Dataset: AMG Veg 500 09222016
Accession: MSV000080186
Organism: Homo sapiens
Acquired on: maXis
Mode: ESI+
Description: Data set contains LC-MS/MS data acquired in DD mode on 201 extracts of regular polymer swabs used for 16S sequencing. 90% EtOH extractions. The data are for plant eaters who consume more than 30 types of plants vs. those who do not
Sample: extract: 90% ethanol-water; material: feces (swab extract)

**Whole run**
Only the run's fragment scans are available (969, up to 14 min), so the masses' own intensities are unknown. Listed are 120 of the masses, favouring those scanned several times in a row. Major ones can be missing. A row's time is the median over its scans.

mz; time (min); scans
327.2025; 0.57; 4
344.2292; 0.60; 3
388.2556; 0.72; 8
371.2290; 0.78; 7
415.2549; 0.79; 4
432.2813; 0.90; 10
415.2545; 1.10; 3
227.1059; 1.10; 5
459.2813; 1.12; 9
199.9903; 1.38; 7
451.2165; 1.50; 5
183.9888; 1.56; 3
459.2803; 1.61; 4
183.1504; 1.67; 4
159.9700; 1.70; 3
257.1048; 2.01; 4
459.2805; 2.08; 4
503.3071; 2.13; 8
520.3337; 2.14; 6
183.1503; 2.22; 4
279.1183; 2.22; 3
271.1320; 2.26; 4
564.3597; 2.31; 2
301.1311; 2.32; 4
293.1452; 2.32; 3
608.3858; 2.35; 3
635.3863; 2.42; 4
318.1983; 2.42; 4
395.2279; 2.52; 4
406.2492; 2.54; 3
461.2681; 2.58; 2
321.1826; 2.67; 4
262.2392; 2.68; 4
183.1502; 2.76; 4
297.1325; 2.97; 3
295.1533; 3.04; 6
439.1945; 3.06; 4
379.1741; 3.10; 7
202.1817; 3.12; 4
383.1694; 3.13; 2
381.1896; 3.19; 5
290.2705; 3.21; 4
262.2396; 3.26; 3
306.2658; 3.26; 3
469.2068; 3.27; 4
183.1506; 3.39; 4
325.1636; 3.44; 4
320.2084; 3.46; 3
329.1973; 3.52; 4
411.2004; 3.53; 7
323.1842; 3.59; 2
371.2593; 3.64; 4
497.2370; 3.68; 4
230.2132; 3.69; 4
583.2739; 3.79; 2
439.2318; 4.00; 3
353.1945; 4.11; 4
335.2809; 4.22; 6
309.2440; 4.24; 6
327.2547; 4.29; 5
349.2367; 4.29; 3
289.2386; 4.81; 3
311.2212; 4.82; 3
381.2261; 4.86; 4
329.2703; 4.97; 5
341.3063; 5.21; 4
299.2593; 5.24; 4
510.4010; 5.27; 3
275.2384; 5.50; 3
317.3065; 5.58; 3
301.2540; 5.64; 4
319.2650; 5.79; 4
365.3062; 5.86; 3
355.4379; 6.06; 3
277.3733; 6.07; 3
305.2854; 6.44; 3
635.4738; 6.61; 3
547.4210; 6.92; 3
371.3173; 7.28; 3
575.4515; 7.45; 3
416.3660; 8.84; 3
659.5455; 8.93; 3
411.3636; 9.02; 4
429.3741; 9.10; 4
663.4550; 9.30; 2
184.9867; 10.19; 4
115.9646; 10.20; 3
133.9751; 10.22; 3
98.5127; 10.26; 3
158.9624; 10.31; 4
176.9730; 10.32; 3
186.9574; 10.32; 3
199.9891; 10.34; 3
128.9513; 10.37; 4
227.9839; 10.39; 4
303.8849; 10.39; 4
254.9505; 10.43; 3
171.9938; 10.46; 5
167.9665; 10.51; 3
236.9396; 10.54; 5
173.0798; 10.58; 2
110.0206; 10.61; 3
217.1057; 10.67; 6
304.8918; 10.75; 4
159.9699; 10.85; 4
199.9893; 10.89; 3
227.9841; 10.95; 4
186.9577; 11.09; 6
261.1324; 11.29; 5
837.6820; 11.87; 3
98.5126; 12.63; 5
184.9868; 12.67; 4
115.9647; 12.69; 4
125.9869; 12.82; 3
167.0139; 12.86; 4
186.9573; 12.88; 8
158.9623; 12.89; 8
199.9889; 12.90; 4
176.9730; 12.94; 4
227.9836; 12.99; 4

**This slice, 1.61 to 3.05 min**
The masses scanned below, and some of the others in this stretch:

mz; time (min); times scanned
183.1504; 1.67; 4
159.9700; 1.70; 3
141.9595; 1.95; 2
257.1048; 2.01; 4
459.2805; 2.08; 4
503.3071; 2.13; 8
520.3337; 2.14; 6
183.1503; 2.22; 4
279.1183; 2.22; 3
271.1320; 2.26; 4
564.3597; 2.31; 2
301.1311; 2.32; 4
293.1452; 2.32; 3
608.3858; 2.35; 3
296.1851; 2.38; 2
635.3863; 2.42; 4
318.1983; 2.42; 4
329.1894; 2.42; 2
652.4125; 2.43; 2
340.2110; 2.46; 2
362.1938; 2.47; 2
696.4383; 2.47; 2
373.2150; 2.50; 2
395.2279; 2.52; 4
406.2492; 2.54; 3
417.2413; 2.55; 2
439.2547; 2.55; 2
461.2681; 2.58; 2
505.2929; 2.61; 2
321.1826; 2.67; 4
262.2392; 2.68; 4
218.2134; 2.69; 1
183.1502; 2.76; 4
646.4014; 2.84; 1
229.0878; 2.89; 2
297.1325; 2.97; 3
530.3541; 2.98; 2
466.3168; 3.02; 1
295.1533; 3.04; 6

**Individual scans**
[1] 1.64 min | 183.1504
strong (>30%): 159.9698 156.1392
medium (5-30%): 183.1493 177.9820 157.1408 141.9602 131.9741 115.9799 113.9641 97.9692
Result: C10H19N2O+; most likely C10H18N2O as [M+H]+. No structure assigned. Some main peaks are unassigned, so the spectrum may be mixed.

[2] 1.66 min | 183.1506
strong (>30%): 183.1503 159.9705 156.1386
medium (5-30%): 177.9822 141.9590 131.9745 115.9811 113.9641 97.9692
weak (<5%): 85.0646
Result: C10H19N2O+; most likely C10H18N2O as [M+H]+. No structure assigned. Some main peaks are unassigned, so the spectrum may be mixed.

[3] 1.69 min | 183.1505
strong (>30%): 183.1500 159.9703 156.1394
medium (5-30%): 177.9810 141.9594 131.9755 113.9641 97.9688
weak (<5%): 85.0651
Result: C10H19N2O+; most likely C10H18N2O as [M+H]+. No structure assigned.

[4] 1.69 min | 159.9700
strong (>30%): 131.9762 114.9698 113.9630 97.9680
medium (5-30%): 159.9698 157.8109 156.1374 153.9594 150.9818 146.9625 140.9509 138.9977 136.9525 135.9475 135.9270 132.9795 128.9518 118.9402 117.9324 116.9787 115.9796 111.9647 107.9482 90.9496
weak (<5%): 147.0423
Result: Likely inorganic or metal-containing ion. Confidence 0.80.

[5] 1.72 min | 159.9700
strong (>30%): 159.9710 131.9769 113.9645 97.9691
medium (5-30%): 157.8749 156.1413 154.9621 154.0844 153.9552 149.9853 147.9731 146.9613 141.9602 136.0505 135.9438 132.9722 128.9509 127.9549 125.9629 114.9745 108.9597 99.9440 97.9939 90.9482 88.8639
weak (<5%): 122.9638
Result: Likely inorganic or metal-containing ion. Confidence 0.80.

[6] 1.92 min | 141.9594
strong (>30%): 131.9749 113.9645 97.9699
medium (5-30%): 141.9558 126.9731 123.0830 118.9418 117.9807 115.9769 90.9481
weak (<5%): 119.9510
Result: Likely inorganic or metal-containing ion. Confidence 0.80.

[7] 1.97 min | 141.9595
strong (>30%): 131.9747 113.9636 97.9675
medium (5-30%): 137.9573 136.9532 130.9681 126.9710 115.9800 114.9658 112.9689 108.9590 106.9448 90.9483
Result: Likely inorganic or metal-containing ion. Confidence 0.80.

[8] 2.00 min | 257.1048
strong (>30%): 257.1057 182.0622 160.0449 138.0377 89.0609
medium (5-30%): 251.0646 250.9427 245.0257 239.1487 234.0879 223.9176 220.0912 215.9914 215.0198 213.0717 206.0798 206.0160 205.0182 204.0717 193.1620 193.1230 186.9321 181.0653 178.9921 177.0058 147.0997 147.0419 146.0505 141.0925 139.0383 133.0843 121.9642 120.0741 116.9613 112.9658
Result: By mass alone: 141.0925 C8H13O2+, 89.0609 C4H9O2+. Often a marker: 89.0609 (polyethylene glycol unit); isomers are possible.

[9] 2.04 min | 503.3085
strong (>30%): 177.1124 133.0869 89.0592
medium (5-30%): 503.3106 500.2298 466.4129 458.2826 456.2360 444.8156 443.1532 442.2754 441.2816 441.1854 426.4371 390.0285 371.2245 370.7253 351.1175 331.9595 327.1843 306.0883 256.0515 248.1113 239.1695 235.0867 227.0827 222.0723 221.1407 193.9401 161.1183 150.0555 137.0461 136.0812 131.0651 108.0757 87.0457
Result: Likely undecaethylene glycol, OCCOCCOCCOCCOCCOCCOCCOCCOCCOCCOCCO (C22H46O12, [M+H]+). Confidence 0.83.
Assigned peaks: 89.0592 C4H9O2+ from *CCOCCO; 133.0869 C6H13O3+ from *CCOCCOCCO; 161.1183 C8H17O3+; 177.1124 C8H17O4+ from *CCOCCOCCOCCO; 503.3106 C22H47O12+ precursor
Possible structures for C22H46O12 [M+H]+ (probability): undecaethylene glycol, OCCOCCOCCOCCOCCOCCOCCOCCOCCOCCOCCO 83%; something else 17%

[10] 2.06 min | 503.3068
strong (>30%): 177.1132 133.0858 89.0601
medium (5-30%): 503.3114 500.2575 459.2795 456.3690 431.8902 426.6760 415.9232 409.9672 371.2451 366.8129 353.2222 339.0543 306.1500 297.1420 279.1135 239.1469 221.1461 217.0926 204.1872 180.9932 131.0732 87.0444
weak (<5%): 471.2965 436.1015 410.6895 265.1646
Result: Likely undecaethylene glycol, OCCOCCOCCOCCOCCOCCOCCOCCOCCOCCOCCO (C22H46O12, [M+H]+). Confidence 0.89.
Assigned peaks: 87.0444 C4H7O2+; 89.0601 C4H9O2+ from *CCOCCO; 133.0858 C6H13O3+ from *CCOCCOCCO; 177.1132 C8H17O4+ from *CCOCCOCCOCCO; 265.1646 C12H25O6+ from *CCOCCOCCOCCOCCOCCO; 371.2451 C20H35O6+; 459.2795 C20H43O11+ loss of C2H4O; 503.3114 C22H47O12+ precursor
Possible structures for C22H46O12 [M+H]+ (probability): undecaethylene glycol, OCCOCCOCCOCCOCCOCCOCCOCCOCCOCCOCCO 89%; something else 11%

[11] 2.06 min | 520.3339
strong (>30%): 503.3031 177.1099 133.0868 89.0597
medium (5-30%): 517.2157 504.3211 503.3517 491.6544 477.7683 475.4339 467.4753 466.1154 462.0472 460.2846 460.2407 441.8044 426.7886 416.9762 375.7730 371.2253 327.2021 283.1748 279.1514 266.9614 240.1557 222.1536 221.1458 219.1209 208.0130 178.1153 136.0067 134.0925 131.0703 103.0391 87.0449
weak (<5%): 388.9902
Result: Comes out with scan 9, and together they fit one molecule, C22H46O12, as [M+H]+ there and [M+NH4]+ here. Likely undecaethylene glycol, OCCOCCOCCOCCOCCOCCOCCOCCOCCOCCOCCO (C22H46O12, [M+NH4]+). A better scan would help confirm this. Confidence 0.79.
Assigned peaks: 87.0449 C4H7O2+; 89.0597 C4H9O2+ from *CCOCCO; 103.0391 C4H7O3+; 131.0703 C6H11O3+; 133.0868 C6H13O3+ from *CCOCCOCCO; 283.1748 C12H27O7+ from *OCCOCCOCCOCCOCCOCCO; 327.2021 C14H31O8+ from *OCCOCCOCCOCCOCCOCCOCCO
Possible structures for C22H46O12 [M+NH4]+ (probability): undecaethylene glycol, OCCOCCOCCOCCOCCOCCOCCOCCOCCOCCOCCO 79%; something else 21%

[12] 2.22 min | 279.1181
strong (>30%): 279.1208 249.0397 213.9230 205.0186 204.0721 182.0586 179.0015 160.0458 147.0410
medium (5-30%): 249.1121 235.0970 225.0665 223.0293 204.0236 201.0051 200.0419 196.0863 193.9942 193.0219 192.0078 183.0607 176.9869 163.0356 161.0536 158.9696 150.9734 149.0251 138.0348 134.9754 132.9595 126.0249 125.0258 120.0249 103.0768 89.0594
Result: By mass alone: 103.0768 C5H11O2+, 89.0594 C4H9O2+. Often a marker: 89.0594 (polyethylene glycol unit); isomers are possible.

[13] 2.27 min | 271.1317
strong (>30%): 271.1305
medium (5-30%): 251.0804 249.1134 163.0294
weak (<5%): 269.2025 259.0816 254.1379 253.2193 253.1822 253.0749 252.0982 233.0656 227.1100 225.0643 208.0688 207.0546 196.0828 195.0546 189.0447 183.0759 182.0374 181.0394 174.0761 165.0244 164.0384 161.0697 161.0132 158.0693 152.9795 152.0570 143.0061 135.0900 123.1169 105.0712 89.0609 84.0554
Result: By mass alone: 123.1169 C9H15+, 105.0712 C8H9+, 89.0609 C4H9O2+, 84.0554 C3H6N3+.

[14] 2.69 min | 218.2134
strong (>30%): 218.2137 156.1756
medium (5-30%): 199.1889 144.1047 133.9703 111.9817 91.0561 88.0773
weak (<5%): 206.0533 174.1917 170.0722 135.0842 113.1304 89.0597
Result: Tentative composition C12H28NO2+. A better scan would help confirm this.

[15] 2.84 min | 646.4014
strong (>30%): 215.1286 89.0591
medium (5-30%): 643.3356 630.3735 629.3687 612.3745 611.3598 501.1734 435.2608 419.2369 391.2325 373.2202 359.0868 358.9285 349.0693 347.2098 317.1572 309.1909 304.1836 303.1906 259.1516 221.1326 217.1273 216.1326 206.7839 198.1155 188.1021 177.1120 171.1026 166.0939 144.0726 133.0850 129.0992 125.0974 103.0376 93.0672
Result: Tentative composition C29H60NO14+. Confidence 0.60.
Assigned peaks: 89.0591 C4H9O2+; 125.0974 C8H13O+; 171.1026 C9H15O3+; 177.1120 C8H17O4+; 215.1286 C11H19O4+; 221.1326 C17H17+; 309.1909 C14H29O7+; 630.3735 C28H56NO14+ loss of CH4
Possible structures for C29H56O14 [M+NH4]+ (probability): C#CCOCCOCCOCCOCCOCCOCCOCCOCCOCCOCCOCCOCCOCCO 43%; something else 57%

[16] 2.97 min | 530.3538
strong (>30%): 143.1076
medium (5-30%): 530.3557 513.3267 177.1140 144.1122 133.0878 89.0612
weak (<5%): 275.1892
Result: Likely CCCCCC(=O)OCCOCCOCCOCCOCCOCCOCCOCCOCCO (C24H48O11, [M+NH4]+). Confidence 0.70.
Assigned peaks: 143.1076 C8H15O2+ from *CCOC(=O)CCCCC; 177.1140 C8H17O4+ from *CCOCCOCCOCCO; 513.3267 C24H49O11+ loss of NH3; 530.3557 C24H52NO11+ precursor
Possible structures for C24H48O11 [M+NH4]+ (probability): CCCCCC(=O)OCCOCCOCCOCCOCCOCCOCCOCCOCCO 70%; something else 30%

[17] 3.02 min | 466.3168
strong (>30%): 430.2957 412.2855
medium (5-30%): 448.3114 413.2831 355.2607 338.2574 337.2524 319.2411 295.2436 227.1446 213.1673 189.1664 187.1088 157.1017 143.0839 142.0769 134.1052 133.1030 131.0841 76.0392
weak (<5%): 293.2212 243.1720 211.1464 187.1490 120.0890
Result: Neutral losses: 2 H2O to 430.2957, 3 H2O to 412.2855. By mass alone: 157.1017 C12H13+, 76.0392 C2H6NO2+. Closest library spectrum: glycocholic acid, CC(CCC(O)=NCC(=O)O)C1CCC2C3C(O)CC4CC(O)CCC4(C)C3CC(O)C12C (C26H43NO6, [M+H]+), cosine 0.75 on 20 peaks; too weak to name it.

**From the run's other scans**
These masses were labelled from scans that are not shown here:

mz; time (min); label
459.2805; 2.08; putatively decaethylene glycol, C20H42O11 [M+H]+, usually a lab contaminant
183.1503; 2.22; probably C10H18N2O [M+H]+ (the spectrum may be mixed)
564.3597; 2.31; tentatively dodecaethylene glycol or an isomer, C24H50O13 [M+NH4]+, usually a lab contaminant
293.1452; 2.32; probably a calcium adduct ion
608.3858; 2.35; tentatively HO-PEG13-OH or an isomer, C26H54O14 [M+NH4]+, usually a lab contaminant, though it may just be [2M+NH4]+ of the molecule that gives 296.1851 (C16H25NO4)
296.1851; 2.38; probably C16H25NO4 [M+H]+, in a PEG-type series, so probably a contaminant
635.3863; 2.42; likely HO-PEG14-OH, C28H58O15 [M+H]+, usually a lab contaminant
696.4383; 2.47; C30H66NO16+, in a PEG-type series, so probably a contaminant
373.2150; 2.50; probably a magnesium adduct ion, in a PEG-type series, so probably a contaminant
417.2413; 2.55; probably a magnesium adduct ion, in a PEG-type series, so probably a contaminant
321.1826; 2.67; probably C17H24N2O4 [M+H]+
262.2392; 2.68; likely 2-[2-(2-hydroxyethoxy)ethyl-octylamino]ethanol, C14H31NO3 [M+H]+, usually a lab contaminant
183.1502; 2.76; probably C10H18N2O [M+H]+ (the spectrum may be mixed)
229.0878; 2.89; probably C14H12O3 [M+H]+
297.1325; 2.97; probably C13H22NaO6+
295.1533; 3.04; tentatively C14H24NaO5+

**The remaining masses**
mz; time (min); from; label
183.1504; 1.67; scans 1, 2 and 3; probably C10H18N2O [M+H]+ (the spectrum may be mixed)
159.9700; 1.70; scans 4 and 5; probably an inorganic or metal-containing ion
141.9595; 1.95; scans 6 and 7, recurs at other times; probably an inorganic or metal-containing ion (perhaps background, or a peak's tail)
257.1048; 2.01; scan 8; unknown
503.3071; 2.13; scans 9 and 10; likely undecaethylene glycol, C22H46O12 [M+H]+, usually a lab contaminant
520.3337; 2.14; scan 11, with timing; probably [M+NH4]+ of the molecule that gives 503.3071 (likely undecaethylene glycol), usually a lab contaminant
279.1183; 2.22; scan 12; unknown
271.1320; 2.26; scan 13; unknown
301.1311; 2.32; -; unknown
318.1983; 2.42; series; probably an ethoxylated polymer, in a series 44.026 Da apart in neutral mass
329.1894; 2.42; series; probably an ethoxylated polymer, in a series 44.026 Da apart in neutral mass
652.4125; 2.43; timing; probably [M+NH4]+ of the molecule that gives 635.3863 (likely HO-PEG14-OH), usually a lab contaminant
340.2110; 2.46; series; probably an ethoxylated polymer, in a series 44.026 Da apart in neutral mass
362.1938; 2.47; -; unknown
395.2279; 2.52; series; probably an ethoxylated polymer, in a series 44.026 Da apart in neutral mass
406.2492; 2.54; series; probably an ethoxylated polymer, in a series 44.026 Da apart in neutral mass
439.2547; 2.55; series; probably an ethoxylated polymer, in a series 44.026 Da apart in neutral mass
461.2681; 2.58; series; probably an ethoxylated polymer, in a series 44.026 Da apart in neutral mass
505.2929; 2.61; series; probably an ethoxylated polymer, in a series 44.026 Da apart in neutral mass
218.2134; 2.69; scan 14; tentatively C12H28NO2+
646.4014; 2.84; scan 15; tentatively C29H60NO14+
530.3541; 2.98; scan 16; likely CCCCCC(=O)OCCOCCOCCOCCOCCOCCOCCOCCOCCO, C24H48O11 [M+NH4]+, usually a lab contaminant
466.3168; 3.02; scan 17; unknown

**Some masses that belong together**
- At 2.13 min, 2 masses probably come from one molecule, likely undecaethylene glycol (C22H46O12), usually a lab contaminant: 503.3071 [M+H]+ and 520.3337 [M+NH4]+.
- At 2.42 min, 2 masses probably come from one molecule, likely HO-PEG14-OH (C28H58O15), usually a lab contaminant: 635.3863 [M+H]+ and 652.4125 [M+NH4]+.